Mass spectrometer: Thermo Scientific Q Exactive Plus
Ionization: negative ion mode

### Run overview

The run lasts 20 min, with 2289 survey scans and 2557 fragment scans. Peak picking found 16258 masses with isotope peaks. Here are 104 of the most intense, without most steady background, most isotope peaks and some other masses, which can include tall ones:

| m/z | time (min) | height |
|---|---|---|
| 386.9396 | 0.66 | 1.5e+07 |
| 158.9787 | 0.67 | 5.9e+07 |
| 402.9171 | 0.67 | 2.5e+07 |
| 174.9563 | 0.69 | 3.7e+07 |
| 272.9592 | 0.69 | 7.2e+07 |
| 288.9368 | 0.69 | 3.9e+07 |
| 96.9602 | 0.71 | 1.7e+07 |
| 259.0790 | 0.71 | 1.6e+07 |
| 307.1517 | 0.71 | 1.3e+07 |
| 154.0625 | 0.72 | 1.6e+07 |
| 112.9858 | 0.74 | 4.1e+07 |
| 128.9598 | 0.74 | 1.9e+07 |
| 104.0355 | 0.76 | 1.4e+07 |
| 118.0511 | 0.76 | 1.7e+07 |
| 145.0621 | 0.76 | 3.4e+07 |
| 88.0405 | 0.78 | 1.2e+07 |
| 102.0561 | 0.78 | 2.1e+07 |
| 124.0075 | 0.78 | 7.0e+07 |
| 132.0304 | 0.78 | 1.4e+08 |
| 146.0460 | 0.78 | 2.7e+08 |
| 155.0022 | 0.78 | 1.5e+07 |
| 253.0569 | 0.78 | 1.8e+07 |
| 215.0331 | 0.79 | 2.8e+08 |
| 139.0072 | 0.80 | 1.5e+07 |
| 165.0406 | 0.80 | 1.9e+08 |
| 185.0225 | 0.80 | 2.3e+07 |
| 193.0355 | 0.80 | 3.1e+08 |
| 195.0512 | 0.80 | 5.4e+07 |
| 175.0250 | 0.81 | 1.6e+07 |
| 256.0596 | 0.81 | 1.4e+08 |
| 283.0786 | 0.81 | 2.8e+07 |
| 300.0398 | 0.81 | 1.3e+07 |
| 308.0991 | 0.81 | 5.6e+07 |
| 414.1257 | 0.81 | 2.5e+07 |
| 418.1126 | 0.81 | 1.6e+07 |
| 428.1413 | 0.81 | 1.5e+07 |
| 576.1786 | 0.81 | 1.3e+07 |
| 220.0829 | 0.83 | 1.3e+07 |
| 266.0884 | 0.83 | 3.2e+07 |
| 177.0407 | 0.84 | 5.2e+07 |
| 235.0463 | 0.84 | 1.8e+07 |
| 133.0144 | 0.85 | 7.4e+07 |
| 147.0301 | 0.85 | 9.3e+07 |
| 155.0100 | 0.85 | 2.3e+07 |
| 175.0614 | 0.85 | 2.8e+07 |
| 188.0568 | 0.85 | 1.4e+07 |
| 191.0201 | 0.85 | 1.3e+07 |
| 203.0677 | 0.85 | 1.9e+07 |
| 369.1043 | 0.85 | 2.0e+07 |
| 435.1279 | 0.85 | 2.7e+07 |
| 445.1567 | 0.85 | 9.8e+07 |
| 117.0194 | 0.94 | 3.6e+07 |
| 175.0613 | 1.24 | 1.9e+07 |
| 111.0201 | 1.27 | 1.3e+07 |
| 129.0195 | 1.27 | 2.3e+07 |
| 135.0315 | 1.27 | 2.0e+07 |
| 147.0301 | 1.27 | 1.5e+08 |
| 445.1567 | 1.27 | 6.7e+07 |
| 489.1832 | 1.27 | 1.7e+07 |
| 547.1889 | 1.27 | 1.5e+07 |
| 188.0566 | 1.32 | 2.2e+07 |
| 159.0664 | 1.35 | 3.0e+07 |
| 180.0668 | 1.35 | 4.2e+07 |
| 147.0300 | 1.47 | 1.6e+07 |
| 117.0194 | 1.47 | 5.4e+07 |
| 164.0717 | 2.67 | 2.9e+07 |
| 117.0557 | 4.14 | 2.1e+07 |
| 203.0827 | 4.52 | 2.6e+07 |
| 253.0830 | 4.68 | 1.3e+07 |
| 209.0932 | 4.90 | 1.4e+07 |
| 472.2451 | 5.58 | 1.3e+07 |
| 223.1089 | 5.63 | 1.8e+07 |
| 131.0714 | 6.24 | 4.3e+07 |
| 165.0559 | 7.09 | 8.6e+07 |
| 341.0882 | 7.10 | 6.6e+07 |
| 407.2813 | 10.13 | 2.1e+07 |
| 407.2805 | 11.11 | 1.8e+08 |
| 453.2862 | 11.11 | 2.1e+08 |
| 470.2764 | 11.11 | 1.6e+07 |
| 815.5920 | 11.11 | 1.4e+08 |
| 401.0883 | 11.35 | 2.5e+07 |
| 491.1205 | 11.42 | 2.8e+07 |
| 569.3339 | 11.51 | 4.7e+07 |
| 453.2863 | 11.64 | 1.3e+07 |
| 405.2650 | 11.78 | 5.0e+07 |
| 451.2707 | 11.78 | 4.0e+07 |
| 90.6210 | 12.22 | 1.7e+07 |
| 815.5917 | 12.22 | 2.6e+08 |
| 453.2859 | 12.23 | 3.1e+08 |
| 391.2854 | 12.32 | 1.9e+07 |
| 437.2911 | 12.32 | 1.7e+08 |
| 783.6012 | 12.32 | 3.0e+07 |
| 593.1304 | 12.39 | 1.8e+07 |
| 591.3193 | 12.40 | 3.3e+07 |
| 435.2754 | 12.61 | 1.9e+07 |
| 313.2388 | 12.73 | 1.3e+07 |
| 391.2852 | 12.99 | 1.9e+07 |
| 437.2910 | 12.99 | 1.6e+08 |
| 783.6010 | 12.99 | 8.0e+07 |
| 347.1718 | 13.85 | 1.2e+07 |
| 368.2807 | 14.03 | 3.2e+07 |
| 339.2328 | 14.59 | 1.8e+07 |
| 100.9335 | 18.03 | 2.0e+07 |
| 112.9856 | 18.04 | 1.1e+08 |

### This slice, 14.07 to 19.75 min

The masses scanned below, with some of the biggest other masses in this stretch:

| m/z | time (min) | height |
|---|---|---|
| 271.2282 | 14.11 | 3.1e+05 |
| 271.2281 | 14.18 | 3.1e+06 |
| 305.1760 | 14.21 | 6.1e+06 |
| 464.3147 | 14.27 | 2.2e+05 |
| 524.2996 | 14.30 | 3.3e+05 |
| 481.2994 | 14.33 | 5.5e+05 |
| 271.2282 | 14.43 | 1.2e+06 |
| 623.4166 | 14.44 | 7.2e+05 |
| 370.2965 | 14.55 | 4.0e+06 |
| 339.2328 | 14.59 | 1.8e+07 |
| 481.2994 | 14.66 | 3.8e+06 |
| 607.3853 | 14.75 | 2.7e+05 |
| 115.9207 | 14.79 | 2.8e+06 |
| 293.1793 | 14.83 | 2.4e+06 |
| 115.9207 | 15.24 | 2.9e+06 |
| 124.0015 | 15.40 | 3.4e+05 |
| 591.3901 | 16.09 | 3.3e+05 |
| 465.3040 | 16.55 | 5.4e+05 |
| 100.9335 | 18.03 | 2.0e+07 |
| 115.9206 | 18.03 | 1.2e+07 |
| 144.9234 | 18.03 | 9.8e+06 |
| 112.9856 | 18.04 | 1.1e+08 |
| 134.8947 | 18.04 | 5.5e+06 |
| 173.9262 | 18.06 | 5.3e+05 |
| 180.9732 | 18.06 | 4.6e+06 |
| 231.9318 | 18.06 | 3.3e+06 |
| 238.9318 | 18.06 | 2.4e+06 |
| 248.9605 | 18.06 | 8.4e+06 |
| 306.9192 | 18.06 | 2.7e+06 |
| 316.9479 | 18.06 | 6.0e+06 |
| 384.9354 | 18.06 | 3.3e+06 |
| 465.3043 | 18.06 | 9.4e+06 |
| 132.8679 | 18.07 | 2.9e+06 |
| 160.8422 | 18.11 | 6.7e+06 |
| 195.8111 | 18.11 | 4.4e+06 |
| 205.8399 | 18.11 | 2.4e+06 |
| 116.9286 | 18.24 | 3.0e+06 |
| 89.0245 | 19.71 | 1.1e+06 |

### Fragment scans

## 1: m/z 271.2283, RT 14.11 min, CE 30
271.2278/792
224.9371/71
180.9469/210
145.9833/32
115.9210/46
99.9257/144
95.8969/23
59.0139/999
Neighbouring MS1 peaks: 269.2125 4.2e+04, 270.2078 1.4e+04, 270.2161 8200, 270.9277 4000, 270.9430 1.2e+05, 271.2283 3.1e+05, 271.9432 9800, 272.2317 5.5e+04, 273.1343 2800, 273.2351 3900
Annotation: The ion is C16H31O3-. Estimated probability 0.99. Class: Fatty Acyls.
Assigned peaks: 271.2278 = precursor; 59.0139 = C2H3O2-

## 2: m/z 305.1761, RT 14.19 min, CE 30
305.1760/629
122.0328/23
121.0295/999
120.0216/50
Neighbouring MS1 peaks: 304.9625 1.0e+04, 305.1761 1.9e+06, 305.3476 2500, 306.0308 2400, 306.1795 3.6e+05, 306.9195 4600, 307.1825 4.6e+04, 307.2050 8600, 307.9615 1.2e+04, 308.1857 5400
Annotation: Likely formula C18H26O4 ([M-H]-, ion C18H25O4-). Estimated probability 0.98. Class: Benzene and substituted derivatives.
Structure candidates for C18H26O4 [M-H]-, most likely first: 4-(8-methylnonoxycarbonyl)benzoic acid, CC(C)CCCCCCCOC(=O)c1ccc(C(=O)O)cc1: 0.10; 4-(2-propylheptoxycarbonyl)benzoic acid, CCCCCC(CCC)COC(=O)c1ccc(C(=O)O)cc1: 0.05; none of these: 0.85
Assigned peaks: 305.1760 = precursor; 121.0295 = C7H5O2-

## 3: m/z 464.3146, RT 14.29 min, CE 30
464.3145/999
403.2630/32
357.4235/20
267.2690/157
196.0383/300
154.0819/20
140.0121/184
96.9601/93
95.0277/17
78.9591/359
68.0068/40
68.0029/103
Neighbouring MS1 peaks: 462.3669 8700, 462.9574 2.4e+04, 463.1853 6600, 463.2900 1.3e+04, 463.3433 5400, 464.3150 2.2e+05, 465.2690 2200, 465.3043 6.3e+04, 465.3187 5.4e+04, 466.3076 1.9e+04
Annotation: The ion is C23H47NO6P-. Estimated probability 1.00. Class: Glycerophospholipids.
Assigned peaks: 464.3145 = precursor; 403.2630 = C21H40O5P-; 267.2690 = C18H35O-; 196.0383 = C5H11NO5P-; 140.0121 = C2H7NO4P-; 78.9591 = O3P-

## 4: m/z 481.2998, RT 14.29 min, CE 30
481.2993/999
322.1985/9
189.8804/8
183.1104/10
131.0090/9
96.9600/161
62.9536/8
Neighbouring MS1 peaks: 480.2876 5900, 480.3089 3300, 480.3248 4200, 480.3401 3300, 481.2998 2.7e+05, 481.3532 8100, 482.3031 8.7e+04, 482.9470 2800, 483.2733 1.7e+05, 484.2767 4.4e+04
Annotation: Likely formula C27H46O5S ([M-H]-, ion C27H45O5S-). Estimated probability 0.96. Class: Steroids and steroid derivatives.
Structure candidates for C27H46O5S [M-H]-, most likely first: larsucosterol, CC(CCCC(C)(C)O)C1CCC2C3CC=C4CC(OS(=O)(=O)O)CCC4(C)C3CCC12C: 0.35; hydroxycholesterol 24-sulfate, CC(C)C(CCC(C)C1CCC2C3CC=C4CC(O)CCC4(C)C3CCC12C)OS(=O)(=O)O: 0.09; hydroxycholesterol 3-sulfate, CC(C)C(O)CCC(C)C1CCC2C3CC=C4CC(OS(=O)(=O)O)CCC4(C)C3CCC12C: 0.08; CC(C)CCCC(C)C1CCC2C3CC=C4CC(O)(OS(=O)(=O)O)CCC4(C)C3CCC12C: 0.05; CC(C)CCCC(C)C1CCC2C3CC4OC45CC(OS(=O)(=O)O)CCC5(C)C3CCC12C: 0.04; none of these: 0.39
Assigned peaks: 481.2993 = precursor; 96.9600 = HO4S-

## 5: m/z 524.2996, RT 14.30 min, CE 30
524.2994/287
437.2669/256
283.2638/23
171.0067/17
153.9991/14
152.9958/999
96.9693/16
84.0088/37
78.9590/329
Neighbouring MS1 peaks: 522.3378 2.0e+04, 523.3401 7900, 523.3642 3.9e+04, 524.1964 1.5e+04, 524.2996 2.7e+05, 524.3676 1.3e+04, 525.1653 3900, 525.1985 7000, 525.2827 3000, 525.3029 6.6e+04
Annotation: Lipid LPS 18:0 (C24H48NO9P, [M-H]-), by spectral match.
Assigned peaks: 524.2994 = precursor; 437.2669 = C21H42O7P-; 283.2638 = C18H35O2-; 171.0067 = C3H8O6P-; 152.9958 = C3H6O5P-; 78.9590 = O3P-

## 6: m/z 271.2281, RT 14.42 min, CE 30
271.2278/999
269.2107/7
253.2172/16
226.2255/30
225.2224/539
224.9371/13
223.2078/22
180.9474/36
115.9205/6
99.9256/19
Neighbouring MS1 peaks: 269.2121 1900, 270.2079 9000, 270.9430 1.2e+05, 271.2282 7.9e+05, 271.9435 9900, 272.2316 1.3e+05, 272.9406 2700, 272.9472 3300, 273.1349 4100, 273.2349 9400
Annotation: The ion is C16H31O3-. Estimated probability 1.00.
Assigned peaks: 271.2278 = precursor; 225.2224 = C15H29O-

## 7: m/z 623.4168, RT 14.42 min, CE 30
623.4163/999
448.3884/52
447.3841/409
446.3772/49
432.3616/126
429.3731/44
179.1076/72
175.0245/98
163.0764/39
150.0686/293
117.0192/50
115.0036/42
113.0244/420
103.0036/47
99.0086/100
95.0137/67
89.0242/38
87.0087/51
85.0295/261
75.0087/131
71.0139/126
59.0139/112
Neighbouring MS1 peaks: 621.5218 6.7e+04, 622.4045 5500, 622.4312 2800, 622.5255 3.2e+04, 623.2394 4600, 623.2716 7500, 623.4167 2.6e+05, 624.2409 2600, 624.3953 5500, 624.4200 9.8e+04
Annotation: The ion is C35H59O9-. Estimated probability 0.99. Class: Prenol lipids.
Assigned peaks: 623.4163 = precursor; 447.3841 = C29H51O3-; 446.3772 = C29H50O3-•; 432.3616 = C28H48O3-•; 429.3731 = C29H49O2-; 179.1076 = C11H15O2-; 175.0245 = C6H7O6-; 163.0764 = C10H11O2-; 150.0686 = C9H10O2-•; 117.0192 = C4H5O4-; 115.0036 = C4H3O4-; 113.0244 = C5H5O3-; 103.0036 = C3H3O4-; 99.0086 = C4H3O3-; 95.0137 = C5H3O2-; 89.0242 = C3H5O3-; 87.0087 = C3H3O3-; 85.0295 = C4H5O2-; 75.0087 = C2H3O3-; 71.0139 = C3H3O2-; 59.0139 = C2H3O2-

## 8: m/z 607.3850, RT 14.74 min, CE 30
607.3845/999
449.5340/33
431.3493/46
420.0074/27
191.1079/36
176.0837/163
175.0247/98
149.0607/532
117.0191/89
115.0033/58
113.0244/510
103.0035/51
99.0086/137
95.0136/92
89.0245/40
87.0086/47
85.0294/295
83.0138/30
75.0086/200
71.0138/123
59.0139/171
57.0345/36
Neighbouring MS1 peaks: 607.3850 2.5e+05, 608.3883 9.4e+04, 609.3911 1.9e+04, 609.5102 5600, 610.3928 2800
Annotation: Likely formula C34H56O9 ([M-H]-, ion C34H55O9-). Estimated probability 0.98.
Assigned peaks: 607.3845 = precursor; 191.1079 = C12H15O2-; 176.0837 = C11H12O2-•; 175.0247 = C6H7O6-; 149.0607 = C9H9O2-; 117.0191 = C4H5O4-; 115.0033 = C4H3O4-; 113.0244 = C5H5O3-; 103.0035 = C3H3O4-; 99.0086 = C4H3O3-; 95.0136 = C5H3O2-; 89.0245 = C3H5O3-; 87.0086 = C3H3O3-; 85.0294 = C4H5O2-; 83.0138 = C4H3O2-; 75.0086 = C2H3O3-; 71.0138 = C3H3O2-; 59.0139 = C2H3O2-; 57.0345 = C3H5O-

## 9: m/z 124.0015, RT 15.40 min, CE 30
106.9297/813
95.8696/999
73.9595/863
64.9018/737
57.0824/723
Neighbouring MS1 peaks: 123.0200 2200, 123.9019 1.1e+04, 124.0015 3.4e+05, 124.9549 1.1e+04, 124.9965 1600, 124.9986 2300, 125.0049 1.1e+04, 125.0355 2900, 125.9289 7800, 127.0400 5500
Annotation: Likely inorganic or metal-containing ion. Estimated probability 0.65.

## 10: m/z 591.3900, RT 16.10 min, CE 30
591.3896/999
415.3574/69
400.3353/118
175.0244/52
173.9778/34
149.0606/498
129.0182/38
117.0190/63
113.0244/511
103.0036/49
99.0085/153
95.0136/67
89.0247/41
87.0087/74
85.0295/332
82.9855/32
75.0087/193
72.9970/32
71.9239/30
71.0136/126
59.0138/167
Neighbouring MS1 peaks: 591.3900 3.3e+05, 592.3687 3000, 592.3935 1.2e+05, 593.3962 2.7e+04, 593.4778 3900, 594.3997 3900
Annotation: Likely formula C34H56O8 ([M-H]-, ion C34H55O8-). Estimated probability 0.97. Class: Prenol lipids.
Structure candidates for C34H56O8 [M-H]-, most likely first: Cc1c(OC2OC(C(=O)O)C(O)C(O)C2O)cc2c(c1C)OC(C)(CCCC(C)CCCC(C)CCCC(C)C)CC2 (in silico): 0.15; none of these: 0.85
Assigned peaks: 591.3896 = precursor; 415.3574 = C28H47O2-; 400.3353 = C27H44O2-•; 175.0244 = C6H7O6-; 149.0606 = C9H9O2-; 117.0190 = C4H5O4-; 113.0244 = C5H5O3-; 103.0036 = C3H3O4-; 99.0085 = C4H3O3-; 95.0136 = C5H3O2-; 89.0247 = C3H5O3-; 87.0087 = C3H3O3-; 85.0295 = C4H5O2-; 75.0087 = C2H3O3-; 71.0136 = C3H3O2-; 59.0138 = C2H3O2-

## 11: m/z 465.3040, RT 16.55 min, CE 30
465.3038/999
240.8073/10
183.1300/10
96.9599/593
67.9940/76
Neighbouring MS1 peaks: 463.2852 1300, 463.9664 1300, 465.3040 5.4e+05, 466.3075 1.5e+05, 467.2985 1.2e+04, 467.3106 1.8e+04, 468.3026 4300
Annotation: [M-H]- of C27H46O4S; probably cholesterol sulfate, CC(C)CCCC(C)C1CCC2C3CC=C4CC(OS(=O)(=O)O)CCC4(C)C3CCC12C or a near isomer. Estimated probability 0.72. Class: Steroids and steroid derivatives.
Structure candidates for C27H46O4S [M-H]-, most likely first: cholesterol sulfate, CC(C)CCCC(C)C1CCC2C3CC=C4CC(OS(=O)(=O)O)CCC4(C)C3CCC12C: 0.41; CC(CCC(C)(C)C)C1CCC2C3CC=C4CC(OS(=O)(=O)O)CCC4(C)C3CCC12C: 0.06; CC(C)CCCC(C)C1CC2C3CC=C4CC(OS(=O)(=O)O)CCC4(C)C3CCC2(C)C1: 0.05; 5a-cholest-7-en-3b-ol sulfate, CC(C)CCCC(C)C1CCC2C3=CCC4CC(OS(=O)(=O)O)CCC4(C)C3CCC21C: 0.04; none of these: 0.44
Assigned peaks: 465.3038 = precursor; 96.9599 = HO4S-

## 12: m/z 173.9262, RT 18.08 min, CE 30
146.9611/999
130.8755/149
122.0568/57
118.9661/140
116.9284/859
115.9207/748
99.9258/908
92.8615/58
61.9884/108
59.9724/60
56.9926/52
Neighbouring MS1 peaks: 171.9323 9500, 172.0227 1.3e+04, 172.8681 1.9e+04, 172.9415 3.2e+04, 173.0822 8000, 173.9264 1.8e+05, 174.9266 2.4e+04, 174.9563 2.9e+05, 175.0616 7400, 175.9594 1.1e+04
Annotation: Likely inorganic or metal-containing ion. Estimated probability 0.80.

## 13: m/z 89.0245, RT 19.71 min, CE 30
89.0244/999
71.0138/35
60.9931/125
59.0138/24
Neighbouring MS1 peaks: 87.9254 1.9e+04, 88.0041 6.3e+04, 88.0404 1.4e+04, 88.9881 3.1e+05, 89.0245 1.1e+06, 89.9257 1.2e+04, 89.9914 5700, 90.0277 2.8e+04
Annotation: [M-H]- of C3H6O3; probably Dihydroxyacetone, O=C(CO)CO or a near isomer. Estimated probability 0.72.
Structure candidates for C3H6O3 [M-H]-, most likely first: Dihydroxyacetone, O=C(CO)CO: 0.26; Lactic acid, CC(O)C(=O)O: 0.15; 3-hydroxypropionic acid, O=C(O)CCO: 0.07; none of these: 0.52
Assigned peaks: 89.0244 = precursor; 71.0138 = C3H3O2-; 60.9931 = CHO3-; 59.0138 = C2H3O2-

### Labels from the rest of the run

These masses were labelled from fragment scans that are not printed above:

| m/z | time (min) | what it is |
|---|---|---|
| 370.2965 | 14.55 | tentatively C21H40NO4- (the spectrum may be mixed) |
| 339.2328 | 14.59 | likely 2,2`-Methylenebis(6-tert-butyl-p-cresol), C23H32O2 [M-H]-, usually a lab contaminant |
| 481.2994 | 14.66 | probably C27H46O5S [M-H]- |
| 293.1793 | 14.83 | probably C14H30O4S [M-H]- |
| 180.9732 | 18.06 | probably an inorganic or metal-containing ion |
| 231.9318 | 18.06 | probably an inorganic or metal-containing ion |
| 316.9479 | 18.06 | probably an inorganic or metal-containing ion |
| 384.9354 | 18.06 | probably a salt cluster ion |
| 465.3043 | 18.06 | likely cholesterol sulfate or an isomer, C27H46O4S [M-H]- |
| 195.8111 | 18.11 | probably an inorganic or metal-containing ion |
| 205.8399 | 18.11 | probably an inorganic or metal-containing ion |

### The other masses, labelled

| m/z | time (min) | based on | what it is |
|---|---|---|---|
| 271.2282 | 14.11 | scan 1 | C16H31O3- |
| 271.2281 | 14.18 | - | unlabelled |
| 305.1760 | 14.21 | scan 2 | probably C18H26O4 [M-H]- |
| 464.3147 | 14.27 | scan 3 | C23H47NO6P- |
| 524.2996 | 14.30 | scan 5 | putatively LPS 18:0, C24H48NO9P [M-H]- |
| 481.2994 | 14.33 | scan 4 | probably C27H46O5S [M-H]- |
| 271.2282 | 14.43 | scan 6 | C16H31O3- |
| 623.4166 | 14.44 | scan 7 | C35H59O9- |
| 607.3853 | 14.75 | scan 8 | probably C34H56O9 [M-H]- |
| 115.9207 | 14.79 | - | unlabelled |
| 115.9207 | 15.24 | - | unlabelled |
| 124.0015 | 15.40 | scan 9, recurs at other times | probably an inorganic or metal-containing ion (perhaps background, or a peak's tail) |
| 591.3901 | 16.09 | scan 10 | probably C34H56O8 [M-H]- |
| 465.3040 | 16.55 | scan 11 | likely cholesterol sulfate or an isomer, C27H46O4S [M-H]- |
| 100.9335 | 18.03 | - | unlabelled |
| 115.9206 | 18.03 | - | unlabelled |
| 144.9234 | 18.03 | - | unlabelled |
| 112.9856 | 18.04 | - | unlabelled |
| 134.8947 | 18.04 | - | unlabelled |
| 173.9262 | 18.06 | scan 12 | probably an inorganic or metal-containing ion |
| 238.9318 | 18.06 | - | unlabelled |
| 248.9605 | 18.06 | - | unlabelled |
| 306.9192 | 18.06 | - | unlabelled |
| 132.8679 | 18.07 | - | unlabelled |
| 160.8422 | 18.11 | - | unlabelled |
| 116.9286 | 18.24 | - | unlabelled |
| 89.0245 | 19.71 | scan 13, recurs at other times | likely Dihydroxyacetone or an isomer, C3H6O3 [M-H]- (perhaps background, or a peak's tail) |